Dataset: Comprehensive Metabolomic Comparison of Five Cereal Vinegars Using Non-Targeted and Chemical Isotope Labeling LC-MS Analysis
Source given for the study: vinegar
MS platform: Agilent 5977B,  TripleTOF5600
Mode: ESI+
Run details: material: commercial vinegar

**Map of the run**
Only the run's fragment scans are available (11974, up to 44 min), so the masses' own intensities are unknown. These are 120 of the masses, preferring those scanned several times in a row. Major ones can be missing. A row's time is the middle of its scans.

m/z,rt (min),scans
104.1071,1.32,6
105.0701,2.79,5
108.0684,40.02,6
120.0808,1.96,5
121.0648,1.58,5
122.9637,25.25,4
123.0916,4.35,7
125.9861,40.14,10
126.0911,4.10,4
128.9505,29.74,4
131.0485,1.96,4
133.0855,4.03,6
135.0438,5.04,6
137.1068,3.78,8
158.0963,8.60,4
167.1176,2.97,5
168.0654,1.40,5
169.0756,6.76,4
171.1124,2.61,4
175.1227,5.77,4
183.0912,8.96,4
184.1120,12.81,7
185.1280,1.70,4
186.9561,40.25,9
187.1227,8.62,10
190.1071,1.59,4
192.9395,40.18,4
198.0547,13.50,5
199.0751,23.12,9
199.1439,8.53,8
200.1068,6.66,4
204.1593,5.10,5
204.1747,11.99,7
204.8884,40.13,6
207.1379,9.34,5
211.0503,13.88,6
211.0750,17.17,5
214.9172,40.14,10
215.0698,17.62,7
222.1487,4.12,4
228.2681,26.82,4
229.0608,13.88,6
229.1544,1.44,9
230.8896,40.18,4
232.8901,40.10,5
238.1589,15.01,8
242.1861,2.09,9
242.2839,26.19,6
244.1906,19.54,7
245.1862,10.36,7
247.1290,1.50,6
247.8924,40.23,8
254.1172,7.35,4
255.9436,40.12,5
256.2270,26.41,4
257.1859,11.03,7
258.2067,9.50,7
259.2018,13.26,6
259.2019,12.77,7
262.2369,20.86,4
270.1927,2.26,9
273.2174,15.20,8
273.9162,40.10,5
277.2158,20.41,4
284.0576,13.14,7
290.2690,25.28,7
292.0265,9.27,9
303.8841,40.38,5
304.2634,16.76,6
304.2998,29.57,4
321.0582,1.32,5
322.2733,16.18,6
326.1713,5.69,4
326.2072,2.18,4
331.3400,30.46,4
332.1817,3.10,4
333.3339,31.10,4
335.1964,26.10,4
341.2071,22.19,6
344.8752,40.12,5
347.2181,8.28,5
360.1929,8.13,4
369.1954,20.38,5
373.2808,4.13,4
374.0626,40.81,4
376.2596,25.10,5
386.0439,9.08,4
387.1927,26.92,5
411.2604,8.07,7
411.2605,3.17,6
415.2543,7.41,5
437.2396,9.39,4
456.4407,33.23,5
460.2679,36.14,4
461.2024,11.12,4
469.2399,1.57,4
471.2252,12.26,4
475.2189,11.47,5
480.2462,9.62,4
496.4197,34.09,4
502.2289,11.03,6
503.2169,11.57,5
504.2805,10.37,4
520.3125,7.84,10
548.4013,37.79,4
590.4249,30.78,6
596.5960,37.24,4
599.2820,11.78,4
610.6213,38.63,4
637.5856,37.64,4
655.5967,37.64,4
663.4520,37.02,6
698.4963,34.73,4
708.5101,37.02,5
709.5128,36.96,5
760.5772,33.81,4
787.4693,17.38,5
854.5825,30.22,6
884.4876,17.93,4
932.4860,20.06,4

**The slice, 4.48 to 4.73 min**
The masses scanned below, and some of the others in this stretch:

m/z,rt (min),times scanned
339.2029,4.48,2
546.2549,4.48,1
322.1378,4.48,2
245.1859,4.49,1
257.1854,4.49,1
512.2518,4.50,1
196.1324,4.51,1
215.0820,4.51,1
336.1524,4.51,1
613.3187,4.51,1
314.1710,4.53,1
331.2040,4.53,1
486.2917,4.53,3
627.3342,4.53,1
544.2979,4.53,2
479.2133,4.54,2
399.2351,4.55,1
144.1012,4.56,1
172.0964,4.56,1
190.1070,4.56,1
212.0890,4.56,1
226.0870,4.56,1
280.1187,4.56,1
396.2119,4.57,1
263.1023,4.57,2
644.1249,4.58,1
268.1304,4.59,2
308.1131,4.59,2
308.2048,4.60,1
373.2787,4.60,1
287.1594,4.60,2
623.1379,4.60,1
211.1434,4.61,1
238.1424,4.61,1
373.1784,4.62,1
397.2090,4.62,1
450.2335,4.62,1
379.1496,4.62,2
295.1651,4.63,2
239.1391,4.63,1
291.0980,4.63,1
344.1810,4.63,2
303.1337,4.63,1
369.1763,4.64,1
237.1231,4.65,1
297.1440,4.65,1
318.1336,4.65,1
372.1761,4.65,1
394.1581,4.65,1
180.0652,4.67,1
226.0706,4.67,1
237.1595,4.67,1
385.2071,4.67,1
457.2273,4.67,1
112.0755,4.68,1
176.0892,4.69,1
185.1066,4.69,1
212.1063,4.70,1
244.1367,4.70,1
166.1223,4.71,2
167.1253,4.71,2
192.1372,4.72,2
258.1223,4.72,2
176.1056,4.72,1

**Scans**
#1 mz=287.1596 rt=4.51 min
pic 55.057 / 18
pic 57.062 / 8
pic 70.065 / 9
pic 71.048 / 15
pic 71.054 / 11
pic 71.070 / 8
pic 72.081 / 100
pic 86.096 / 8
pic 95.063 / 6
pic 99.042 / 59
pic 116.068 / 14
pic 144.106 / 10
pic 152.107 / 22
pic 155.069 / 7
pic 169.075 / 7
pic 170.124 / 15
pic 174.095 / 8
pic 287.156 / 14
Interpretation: Best ion formula, uncertain: C13H23N2O5+. The call may need more than this one scan.

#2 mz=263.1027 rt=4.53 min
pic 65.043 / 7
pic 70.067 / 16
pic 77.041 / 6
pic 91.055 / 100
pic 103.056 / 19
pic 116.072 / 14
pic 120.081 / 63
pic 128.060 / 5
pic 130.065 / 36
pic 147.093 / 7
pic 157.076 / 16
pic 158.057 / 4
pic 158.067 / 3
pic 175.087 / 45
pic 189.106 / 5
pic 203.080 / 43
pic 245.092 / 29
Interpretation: Tentatively O=C(O)CC1NC(=O)C(Cc2ccccc2)NC1=O or a related isomer (C13H14N2O4, [M+H]+).
Fragment ions: 91.055 C7H7+ | 116.072 C5H10NO2+ | 120.081 C8H10N+ | 130.065 C9H8N+ | 157.076 C10H9N2+ | 175.087 C10H11N2O+ | 203.080 C11H11N2O2+ | 245.092 C13H13N2O3+

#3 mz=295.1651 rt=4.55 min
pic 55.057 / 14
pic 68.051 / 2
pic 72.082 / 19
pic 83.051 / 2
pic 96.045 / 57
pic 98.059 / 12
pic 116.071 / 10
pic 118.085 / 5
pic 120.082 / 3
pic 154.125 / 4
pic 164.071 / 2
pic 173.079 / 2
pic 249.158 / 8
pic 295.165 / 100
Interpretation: [M+H]+ of C15H22N2O4; probably H-Tyr-Leu-OH, CC(C)CC(NC(=O)C(N)Cc1ccc(O)cc1)C(=O)O or a near isomer. A better scan would help confirm this.
Fragment ions: 72.082 C4H10N+ | 96.045 C5H6NO+ | 116.071 C5H10NO2+ | 120.082 C8H10N+ | 295.165 C15H23N2O4+ precursor
Chance of each structure for C15H22N2O4 [M+H]+: H-Tyr-Leu-OH, CC(C)CC(NC(=O)C(N)Cc1ccc(O)cc1)C(=O)O, p=0.33 | H-Tyr-Ile-OH, CCC(C)C(NC(=O)C(N)Cc1ccc(O)cc1)C(=O)O, p=0.08 | not listed, p=0.59

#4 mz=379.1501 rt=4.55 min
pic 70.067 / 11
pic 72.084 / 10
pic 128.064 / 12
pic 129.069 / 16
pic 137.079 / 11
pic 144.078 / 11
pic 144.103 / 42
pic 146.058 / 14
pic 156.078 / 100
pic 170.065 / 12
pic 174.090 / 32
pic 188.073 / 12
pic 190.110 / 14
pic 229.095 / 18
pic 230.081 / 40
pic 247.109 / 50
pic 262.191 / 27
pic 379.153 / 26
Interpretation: Neutral losses: C5H8O4 to 247.109. Small ions: 144.103 C7H14NO2+. Formula: undetermined. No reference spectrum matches.

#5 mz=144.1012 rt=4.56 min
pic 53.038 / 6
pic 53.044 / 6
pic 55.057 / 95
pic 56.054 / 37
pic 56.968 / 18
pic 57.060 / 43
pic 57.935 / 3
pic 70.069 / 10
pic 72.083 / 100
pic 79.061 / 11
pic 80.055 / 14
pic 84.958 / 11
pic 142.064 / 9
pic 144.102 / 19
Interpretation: The ion is C7H14NO2+. Much of the strong signal is not assigned to this ion.

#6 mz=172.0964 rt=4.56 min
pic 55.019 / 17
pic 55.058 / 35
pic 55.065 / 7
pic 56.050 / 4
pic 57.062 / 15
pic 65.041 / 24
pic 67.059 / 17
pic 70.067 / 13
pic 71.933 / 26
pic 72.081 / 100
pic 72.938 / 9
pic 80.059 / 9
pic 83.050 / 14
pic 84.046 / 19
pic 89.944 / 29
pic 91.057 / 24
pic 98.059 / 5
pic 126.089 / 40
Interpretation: Ion C8H14NO3+, likely [M+H]+ of C8H13NO3; structure open. Much of the strong signal is not assigned to this ion.

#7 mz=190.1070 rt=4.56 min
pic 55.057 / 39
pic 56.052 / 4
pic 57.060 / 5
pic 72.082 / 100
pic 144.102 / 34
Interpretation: The ion is C8H16NO4+. Another ion of the same compound would help confirm this. Much of the strong signal is not assigned to this ion.

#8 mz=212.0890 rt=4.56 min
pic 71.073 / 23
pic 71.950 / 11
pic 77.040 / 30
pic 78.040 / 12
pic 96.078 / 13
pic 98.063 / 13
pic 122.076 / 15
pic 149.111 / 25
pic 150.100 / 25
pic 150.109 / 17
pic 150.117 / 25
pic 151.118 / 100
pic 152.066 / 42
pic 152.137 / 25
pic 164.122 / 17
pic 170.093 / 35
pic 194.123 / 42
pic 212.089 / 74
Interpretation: The ion is C8H15NNaO4+. Another ion of the same compound would help confirm this.

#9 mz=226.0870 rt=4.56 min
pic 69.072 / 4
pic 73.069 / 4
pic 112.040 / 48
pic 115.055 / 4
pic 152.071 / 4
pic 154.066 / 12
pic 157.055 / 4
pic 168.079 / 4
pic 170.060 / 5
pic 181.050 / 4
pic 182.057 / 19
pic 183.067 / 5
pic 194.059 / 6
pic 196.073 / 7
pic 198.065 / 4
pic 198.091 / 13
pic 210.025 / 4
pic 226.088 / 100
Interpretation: Ion C14H12NO2+, likely [M+H]+ of C14H11NO2; structure open.
Fragment ions: 112.040 C5H6NO2+ | 115.055 C9H7+ | 154.066 C11H8N+ | 170.060 C11H8NO+ | 194.059 C13H8NO+ | 198.091 C13H12NO+ | 226.088 C14H12NO2+ precursor
Chance of each structure for C14H11NO2 [M+H]+: Murrayanine, COc1cc(C=O)cc2c1[nH]c1ccccc12, p=0.20 | 6-methoxy-9H-carbazole-3-carbaldehyde, COc1ccc2[nH]c3ccc(C=O)cc3c2c1, p=0.08 | Mukolidine, COc1cccc2c1[nH]c1ccc(C=O)cc12, p=0.03 | Clauszoline-K, COc1ccc2c(c1)[nH]c1ccc(C=O)cc12, p=0.03 | not listed, p=0.66

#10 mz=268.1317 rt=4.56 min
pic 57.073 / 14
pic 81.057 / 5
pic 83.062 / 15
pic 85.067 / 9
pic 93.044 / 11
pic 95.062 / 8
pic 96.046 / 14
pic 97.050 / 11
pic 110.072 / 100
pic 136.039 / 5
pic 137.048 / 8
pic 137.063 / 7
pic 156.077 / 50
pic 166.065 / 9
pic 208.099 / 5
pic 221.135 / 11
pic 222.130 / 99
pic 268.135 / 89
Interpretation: Small ions: 97.050 C3H5N4+, 96.046 C5H6NO+, 93.044 C5H5N2+. Formula: undetermined. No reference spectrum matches.

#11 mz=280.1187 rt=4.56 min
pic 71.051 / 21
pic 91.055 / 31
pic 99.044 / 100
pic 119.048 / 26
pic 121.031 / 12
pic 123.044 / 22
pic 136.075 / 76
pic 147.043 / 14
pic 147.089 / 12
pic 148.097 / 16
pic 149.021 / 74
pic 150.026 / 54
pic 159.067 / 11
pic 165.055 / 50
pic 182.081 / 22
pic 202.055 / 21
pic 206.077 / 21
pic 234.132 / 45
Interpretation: Ion C14H18NO5+, likely [M+H]+ of C14H17NO5; structure open.
Fragment ions: 91.055 C7H7+ | 99.044 C5H7O2+ | 123.044 C7H7O2+ | 136.075 C8H10NO+ | 148.097 C6H14NO3+ | 159.067 C10H9NO+• | 165.055 C9H9O3+ | 182.081 C9H12NO3+
Chance of each structure for C14H17NO5 [M+H]+: CC(=O)CCC(=O)NC(Cc1ccc(O)cc1)C(=O)O (in silico), p=0.10 | not listed, p=0.90

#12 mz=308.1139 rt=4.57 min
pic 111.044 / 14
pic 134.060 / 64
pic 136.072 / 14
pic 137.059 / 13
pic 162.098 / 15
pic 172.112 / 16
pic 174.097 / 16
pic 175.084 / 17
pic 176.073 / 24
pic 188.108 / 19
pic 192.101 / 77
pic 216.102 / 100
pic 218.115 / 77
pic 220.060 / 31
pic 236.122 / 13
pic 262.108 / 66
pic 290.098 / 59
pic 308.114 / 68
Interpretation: Best ion formula, uncertain: C15H18NO6+.
Fragment ions: 111.044 C6H7O2+ | 134.060 C8H8NO+ | 137.059 C8H9O2+ | 172.112 C12H14N+ | 188.108 C12H14NO+ | 192.101 C11H14NO2+ | 216.102 C13H14NO2+ | 220.060 C11H10NO4+ | 262.108 C14H16NO4+ | 308.114 C15H18NO6+ precursor

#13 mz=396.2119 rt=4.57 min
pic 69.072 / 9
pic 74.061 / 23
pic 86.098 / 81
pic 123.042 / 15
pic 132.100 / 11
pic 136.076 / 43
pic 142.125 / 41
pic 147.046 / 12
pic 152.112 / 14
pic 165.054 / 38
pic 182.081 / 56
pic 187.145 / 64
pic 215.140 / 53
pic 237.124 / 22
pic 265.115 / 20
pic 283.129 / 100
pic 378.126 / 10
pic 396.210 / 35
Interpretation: Tentatively Ile-Thr-Tyr, CCC(C)C(N)C(=O)NC(C(=O)NC(Cc1ccc(O)cc1)C(=O)O)C(C)O or a related isomer (C19H29N3O6, [M+H]+).
Fragment ions: 74.061 C3H8NO+ | 123.042 C5H5N3O+• | 136.076 C8H10NO+ | 165.054 C9H9O3+ | 182.081 C9H12NO3+ | 187.145 C9H19N2O2+ | 215.140 C10H19N2O3+ | 237.124 C12H17N2O3+ | 283.129 C13H19N2O5+ | 396.210 C19H30N3O6+ precursor
Chance of each structure for C19H29N3O6 [M+H]+: Ile-Thr-Tyr, CCC(C)C(N)C(=O)NC(C(=O)NC(Cc1ccc(O)cc1)C(=O)O)C(C)O, p=0.08 | Leu-Thr-Tyr, CC(C)CC(N)C(=O)NC(C(=O)NC(Cc1ccc(O)cc1)C(=O)O)C(C)O, p=0.06 | not listed, p=0.86

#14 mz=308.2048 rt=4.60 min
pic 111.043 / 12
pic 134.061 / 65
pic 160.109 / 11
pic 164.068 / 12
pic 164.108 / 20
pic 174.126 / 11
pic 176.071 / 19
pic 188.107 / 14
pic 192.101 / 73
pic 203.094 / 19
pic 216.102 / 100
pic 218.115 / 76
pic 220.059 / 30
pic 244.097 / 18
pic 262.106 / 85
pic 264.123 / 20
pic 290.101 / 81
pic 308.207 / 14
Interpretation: Small ions: 164.108 C10H14NO+. Formula: undetermined. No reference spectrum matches.

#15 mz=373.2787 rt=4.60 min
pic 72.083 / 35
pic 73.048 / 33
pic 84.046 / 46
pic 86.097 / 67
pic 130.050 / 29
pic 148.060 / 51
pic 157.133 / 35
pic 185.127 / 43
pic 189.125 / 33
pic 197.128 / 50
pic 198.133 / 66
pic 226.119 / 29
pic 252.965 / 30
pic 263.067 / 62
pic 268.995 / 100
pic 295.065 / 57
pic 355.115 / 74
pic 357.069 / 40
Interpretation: Small ions: 130.050 C5H8NO3+, 86.097 C5H12N+. Formula: undetermined. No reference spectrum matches.

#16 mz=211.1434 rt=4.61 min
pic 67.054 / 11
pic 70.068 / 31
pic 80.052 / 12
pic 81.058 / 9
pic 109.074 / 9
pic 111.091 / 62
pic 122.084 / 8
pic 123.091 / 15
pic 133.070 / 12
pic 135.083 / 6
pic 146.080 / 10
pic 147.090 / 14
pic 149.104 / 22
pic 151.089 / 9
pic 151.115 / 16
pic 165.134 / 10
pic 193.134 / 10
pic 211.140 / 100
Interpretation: Neutral losses: H2O to 193.134. Small ions: 67.054 C5H7+. Formula: undetermined. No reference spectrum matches.

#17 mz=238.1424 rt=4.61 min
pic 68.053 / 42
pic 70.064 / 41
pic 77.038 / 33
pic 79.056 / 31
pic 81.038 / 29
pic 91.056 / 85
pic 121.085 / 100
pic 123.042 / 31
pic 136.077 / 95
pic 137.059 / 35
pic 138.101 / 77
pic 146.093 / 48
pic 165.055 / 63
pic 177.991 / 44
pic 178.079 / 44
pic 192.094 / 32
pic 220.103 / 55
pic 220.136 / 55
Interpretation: Small ions: 121.085 C5H13O3+, 77.038 C6H5+. Formula: undetermined. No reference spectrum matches.

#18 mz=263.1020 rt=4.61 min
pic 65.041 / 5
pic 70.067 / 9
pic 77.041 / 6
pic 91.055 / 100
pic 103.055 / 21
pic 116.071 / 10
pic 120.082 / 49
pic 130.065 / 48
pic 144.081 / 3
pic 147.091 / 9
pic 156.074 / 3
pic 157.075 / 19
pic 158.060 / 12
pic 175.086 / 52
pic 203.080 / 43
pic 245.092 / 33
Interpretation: The ion is C13H15N2O4+. Likely class: Carboxylic acids and derivatives.
Fragment ions: 91.055 C7H7+ | 103.055 C8H7+ | 116.071 C5H10NO2+ | 120.082 C8H10N+ | 130.065 C9H8N+ | 147.091 C9H11N2+ | 157.075 C10H9N2+ | 158.060 C10H8NO+ | 203.080 C11H11N2O2+ | 245.092 C13H13N2O3+

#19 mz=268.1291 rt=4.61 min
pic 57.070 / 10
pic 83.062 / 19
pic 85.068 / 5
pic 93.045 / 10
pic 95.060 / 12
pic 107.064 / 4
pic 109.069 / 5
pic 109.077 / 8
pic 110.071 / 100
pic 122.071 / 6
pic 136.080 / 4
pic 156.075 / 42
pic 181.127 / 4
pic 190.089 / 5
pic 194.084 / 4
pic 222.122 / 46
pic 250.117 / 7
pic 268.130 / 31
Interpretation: Small ions: 122.071 C6H8N3+, 95.060 C5H7N2+, 83.062 C4H7N2+, 57.070 C4H9+. Formula: undetermined. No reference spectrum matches.

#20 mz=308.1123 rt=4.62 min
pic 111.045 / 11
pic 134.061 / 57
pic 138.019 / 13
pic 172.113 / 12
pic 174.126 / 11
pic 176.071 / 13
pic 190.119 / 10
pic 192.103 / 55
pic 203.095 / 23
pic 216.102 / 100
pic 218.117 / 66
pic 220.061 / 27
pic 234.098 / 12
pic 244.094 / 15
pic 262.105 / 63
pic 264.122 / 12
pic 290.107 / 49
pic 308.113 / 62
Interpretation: Ion C15H18NO6+, likely [M+H]+ of C15H17NO6; structure open.
Fragment ions: 111.045 C6H7O2+ | 134.061 C8H8NO+ | 138.019 C6H4NO3+ | 172.113 C12H14N+ | 176.071 C10H10NO2+ | 192.103 C11H14NO2+ | 203.095 C12H13NO2+• | 216.102 C13H14NO2+ | 218.117 C13H16NO2+ | 220.061 C11H10NO4+ | 244.094 C11H16O6+• | 264.122 C14H18NO4+ | 308.113 C15H18NO6+ precursor

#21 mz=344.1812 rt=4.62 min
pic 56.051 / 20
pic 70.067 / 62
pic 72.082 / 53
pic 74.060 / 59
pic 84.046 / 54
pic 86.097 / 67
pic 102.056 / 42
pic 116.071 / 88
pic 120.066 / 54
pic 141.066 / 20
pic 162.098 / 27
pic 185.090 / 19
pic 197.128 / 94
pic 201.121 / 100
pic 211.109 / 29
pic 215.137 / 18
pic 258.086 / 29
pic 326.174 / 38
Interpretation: Ion C15H26N3O6+, likely [M+H]+ of C15H25N3O6; structure open.
Fragment ions: 72.082 C4H10N+ | 74.060 C3H8NO+ | 86.097 C5H12N+ | 102.056 C4H8NO2+ | 116.071 C5H10NO2+ | 120.066 C4H10NO3+ | 141.066 C6H9N2O2+ | 197.128 C10H17N2O2+ | 211.109 C10H15N2O3+ | 258.086 C10H14N2O6+• | 326.174 C15H24N3O5+
Chance of each structure for C15H25N3O6 [M+H]+: Glu-Val-Pro, CC(C)C(NC(=O)C(N)CCC(=O)O)C(=O)N1CCCC1C(=O)O, p=0.29 | Val-Glu-Pro, CC(C)C(N)C(=O)NC(CCC(=O)O)C(=O)N1CCCC1C(=O)O, p=0.10 | not listed, p=0.61

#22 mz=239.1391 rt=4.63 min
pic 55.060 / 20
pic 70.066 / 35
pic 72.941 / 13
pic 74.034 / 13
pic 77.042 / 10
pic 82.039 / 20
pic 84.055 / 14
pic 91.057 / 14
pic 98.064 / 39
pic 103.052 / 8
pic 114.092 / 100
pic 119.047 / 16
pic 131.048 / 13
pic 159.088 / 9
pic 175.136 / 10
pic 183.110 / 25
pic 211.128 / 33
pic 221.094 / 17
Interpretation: Best ion formula, uncertain: C12H19N2O3+.

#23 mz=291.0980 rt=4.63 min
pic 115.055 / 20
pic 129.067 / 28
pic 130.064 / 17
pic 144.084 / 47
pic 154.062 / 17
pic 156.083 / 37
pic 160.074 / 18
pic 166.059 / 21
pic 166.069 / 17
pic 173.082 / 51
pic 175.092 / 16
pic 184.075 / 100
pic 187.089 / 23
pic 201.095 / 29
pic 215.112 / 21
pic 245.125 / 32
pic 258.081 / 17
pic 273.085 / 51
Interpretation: Small ions: 115.055 C9H7+. Formula: undetermined. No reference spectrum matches.

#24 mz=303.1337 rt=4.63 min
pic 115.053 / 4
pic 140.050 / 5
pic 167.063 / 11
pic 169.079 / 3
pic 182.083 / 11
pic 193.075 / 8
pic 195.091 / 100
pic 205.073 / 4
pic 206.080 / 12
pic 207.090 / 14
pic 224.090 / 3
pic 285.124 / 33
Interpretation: [M+H]+ of C16H18N2O4; best candidate, uncertain: Aspergillspin B, OCC(O)C(O)CC(O)c1nccc2c1[nH]c1ccccc12.
Fragment ions: 140.050 C10H6N+ | 182.083 C12H10N2+• | 193.075 C13H9N2+ | 195.091 C13H11N2+ | 206.080 C11H12NO3+ | 207.090 C11H13NO3+• | 285.124 C16H17N2O3+
Chance of each structure for C16H18N2O4 [M+H]+: Aspergillspin B, OCC(O)C(O)CC(O)c1nccc2c1[nH]c1ccccc12, p=0.58 | not listed, p=0.42

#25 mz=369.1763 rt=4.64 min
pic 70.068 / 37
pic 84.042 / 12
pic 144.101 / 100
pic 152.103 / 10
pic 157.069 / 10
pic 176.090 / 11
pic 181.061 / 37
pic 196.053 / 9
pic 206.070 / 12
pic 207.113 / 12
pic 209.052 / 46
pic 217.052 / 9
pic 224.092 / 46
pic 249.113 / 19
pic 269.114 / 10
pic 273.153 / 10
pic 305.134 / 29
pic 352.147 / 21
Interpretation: Best ion formula, uncertain: C16H25N4O6+.
Fragment ions: 144.101 C7H14NO2+ | 152.103 C4H14N3O3+ | 181.061 C8H9N2O3+ | 206.070 C13H8N3+ | 207.113 C11H15N2O2+ | 209.052 C4H9N4O6+ | 224.092 C11H14NO4+ | 269.114 C12H17N2O5+

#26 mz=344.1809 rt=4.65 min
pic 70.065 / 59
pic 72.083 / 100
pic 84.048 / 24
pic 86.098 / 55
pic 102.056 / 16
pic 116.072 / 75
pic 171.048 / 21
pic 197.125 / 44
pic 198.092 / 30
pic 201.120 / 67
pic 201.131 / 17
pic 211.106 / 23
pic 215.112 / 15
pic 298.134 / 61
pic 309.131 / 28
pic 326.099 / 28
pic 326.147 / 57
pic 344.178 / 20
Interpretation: Best ion formula, uncertain: C15H26N3O6+.

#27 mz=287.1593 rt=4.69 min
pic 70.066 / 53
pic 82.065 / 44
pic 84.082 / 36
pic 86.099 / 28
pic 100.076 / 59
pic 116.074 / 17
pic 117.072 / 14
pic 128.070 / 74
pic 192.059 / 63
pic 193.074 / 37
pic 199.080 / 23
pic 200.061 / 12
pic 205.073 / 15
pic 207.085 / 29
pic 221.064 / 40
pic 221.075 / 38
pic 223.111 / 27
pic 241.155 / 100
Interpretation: Best ion formula, uncertain: C13H23N2O5+.
Fragment ions: 70.066 C4H8N+ | 82.065 C5H8N+ | 84.082 C5H10N+ | 100.076 C5H10NO+ | 128.070 C6H10NO2+ | 193.074 C10H11NO3+• | 205.073 C11H11NO3+• | 241.155 C12H21N2O3+

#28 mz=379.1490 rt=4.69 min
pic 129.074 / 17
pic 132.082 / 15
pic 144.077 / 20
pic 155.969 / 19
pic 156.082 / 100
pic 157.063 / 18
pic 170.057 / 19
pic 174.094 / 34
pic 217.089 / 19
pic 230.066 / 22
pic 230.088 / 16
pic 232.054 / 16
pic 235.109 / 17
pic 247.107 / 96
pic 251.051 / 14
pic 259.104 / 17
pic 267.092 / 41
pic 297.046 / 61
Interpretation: Neutral losses: C5H8O4 to 247.107. Small ions: 156.082 C11H10N+, 132.082 C9H10N+. Formula: undetermined. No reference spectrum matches.

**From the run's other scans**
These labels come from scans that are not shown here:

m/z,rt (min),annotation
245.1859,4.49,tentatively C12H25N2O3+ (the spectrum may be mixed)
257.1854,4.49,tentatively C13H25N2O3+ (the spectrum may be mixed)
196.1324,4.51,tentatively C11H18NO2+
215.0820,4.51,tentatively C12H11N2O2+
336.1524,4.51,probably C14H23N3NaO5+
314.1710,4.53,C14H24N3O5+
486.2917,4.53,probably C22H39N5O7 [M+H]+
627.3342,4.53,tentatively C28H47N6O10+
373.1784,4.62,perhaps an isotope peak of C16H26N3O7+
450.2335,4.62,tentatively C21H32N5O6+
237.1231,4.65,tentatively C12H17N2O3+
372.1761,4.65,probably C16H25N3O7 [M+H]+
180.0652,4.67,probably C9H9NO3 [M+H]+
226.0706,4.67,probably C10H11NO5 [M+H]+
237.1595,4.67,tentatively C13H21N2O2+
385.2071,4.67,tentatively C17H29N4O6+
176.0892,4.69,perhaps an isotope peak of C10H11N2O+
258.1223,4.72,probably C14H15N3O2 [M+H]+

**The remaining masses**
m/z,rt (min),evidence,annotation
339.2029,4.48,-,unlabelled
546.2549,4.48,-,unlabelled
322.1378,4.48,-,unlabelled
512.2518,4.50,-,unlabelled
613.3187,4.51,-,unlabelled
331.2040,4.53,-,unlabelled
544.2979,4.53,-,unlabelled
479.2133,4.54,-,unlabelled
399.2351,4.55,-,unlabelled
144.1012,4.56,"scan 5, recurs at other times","probably C7H14NO2+ (the spectrum may be mixed) (perhaps background, or a peak's tail)"
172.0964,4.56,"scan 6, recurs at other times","probably C8H13NO3 [M+H]+ (the spectrum may be mixed) (perhaps background, or a peak's tail)"
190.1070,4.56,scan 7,probably C8H16NO4+ (the spectrum may be mixed)
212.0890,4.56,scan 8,probably C8H15NNaO4+
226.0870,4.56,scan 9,probably C14H11NO2 [M+H]+
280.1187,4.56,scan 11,probably C14H17NO5 [M+H]+
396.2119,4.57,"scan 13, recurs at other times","tentatively Ile-Thr-Tyr or an isomer, C19H29N3O6 [M+H]+ (perhaps background, or a peak's tail)"
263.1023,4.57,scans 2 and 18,"tentatively O=C(O)CC1NC(=O)C(Cc2ccccc2)NC1=O or an isomer, C13H14N2O4 [M+H]+"
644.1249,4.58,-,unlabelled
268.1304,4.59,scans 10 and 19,unlabelled
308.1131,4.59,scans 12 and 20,probably C15H17NO6 [M+H]+
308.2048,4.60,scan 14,unlabelled
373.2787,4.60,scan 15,unlabelled
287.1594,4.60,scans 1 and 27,tentatively C13H23N2O5+
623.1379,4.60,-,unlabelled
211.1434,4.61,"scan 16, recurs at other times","unlabelled (perhaps background, or a peak's tail)"
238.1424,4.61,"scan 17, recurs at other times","unlabelled (perhaps background, or a peak's tail)"
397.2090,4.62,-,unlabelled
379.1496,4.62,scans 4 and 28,unlabelled
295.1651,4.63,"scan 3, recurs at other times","likely H-Tyr-Leu-OH or an isomer, C15H22N2O4 [M+H]+ (perhaps background, or a peak's tail)"
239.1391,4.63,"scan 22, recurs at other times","tentatively C12H19N2O3+ (perhaps background, or a peak's tail)"
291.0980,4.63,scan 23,unlabelled
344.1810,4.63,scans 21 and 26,probably C15H25N3O6 [M+H]+
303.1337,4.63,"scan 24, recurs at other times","tentatively Aspergillspin B, C16H18N2O4 [M+H]+ (perhaps background, or a peak's tail)"
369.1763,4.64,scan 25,tentatively C16H25N4O6+
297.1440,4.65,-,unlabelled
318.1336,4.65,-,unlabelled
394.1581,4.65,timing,probably [M+Na]+ of the molecule that gives 372.1761 (C16H25N3O7)
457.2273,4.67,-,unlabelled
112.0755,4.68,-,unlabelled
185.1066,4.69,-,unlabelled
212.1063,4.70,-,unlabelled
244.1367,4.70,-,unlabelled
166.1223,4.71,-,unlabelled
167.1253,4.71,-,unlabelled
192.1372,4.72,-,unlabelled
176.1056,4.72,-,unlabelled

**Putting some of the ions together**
- At 4.65 min, 2 masses probably come from one molecule, C16H25N3O7: 372.1761 [M+H]+ and 394.1581 [M+Na]+.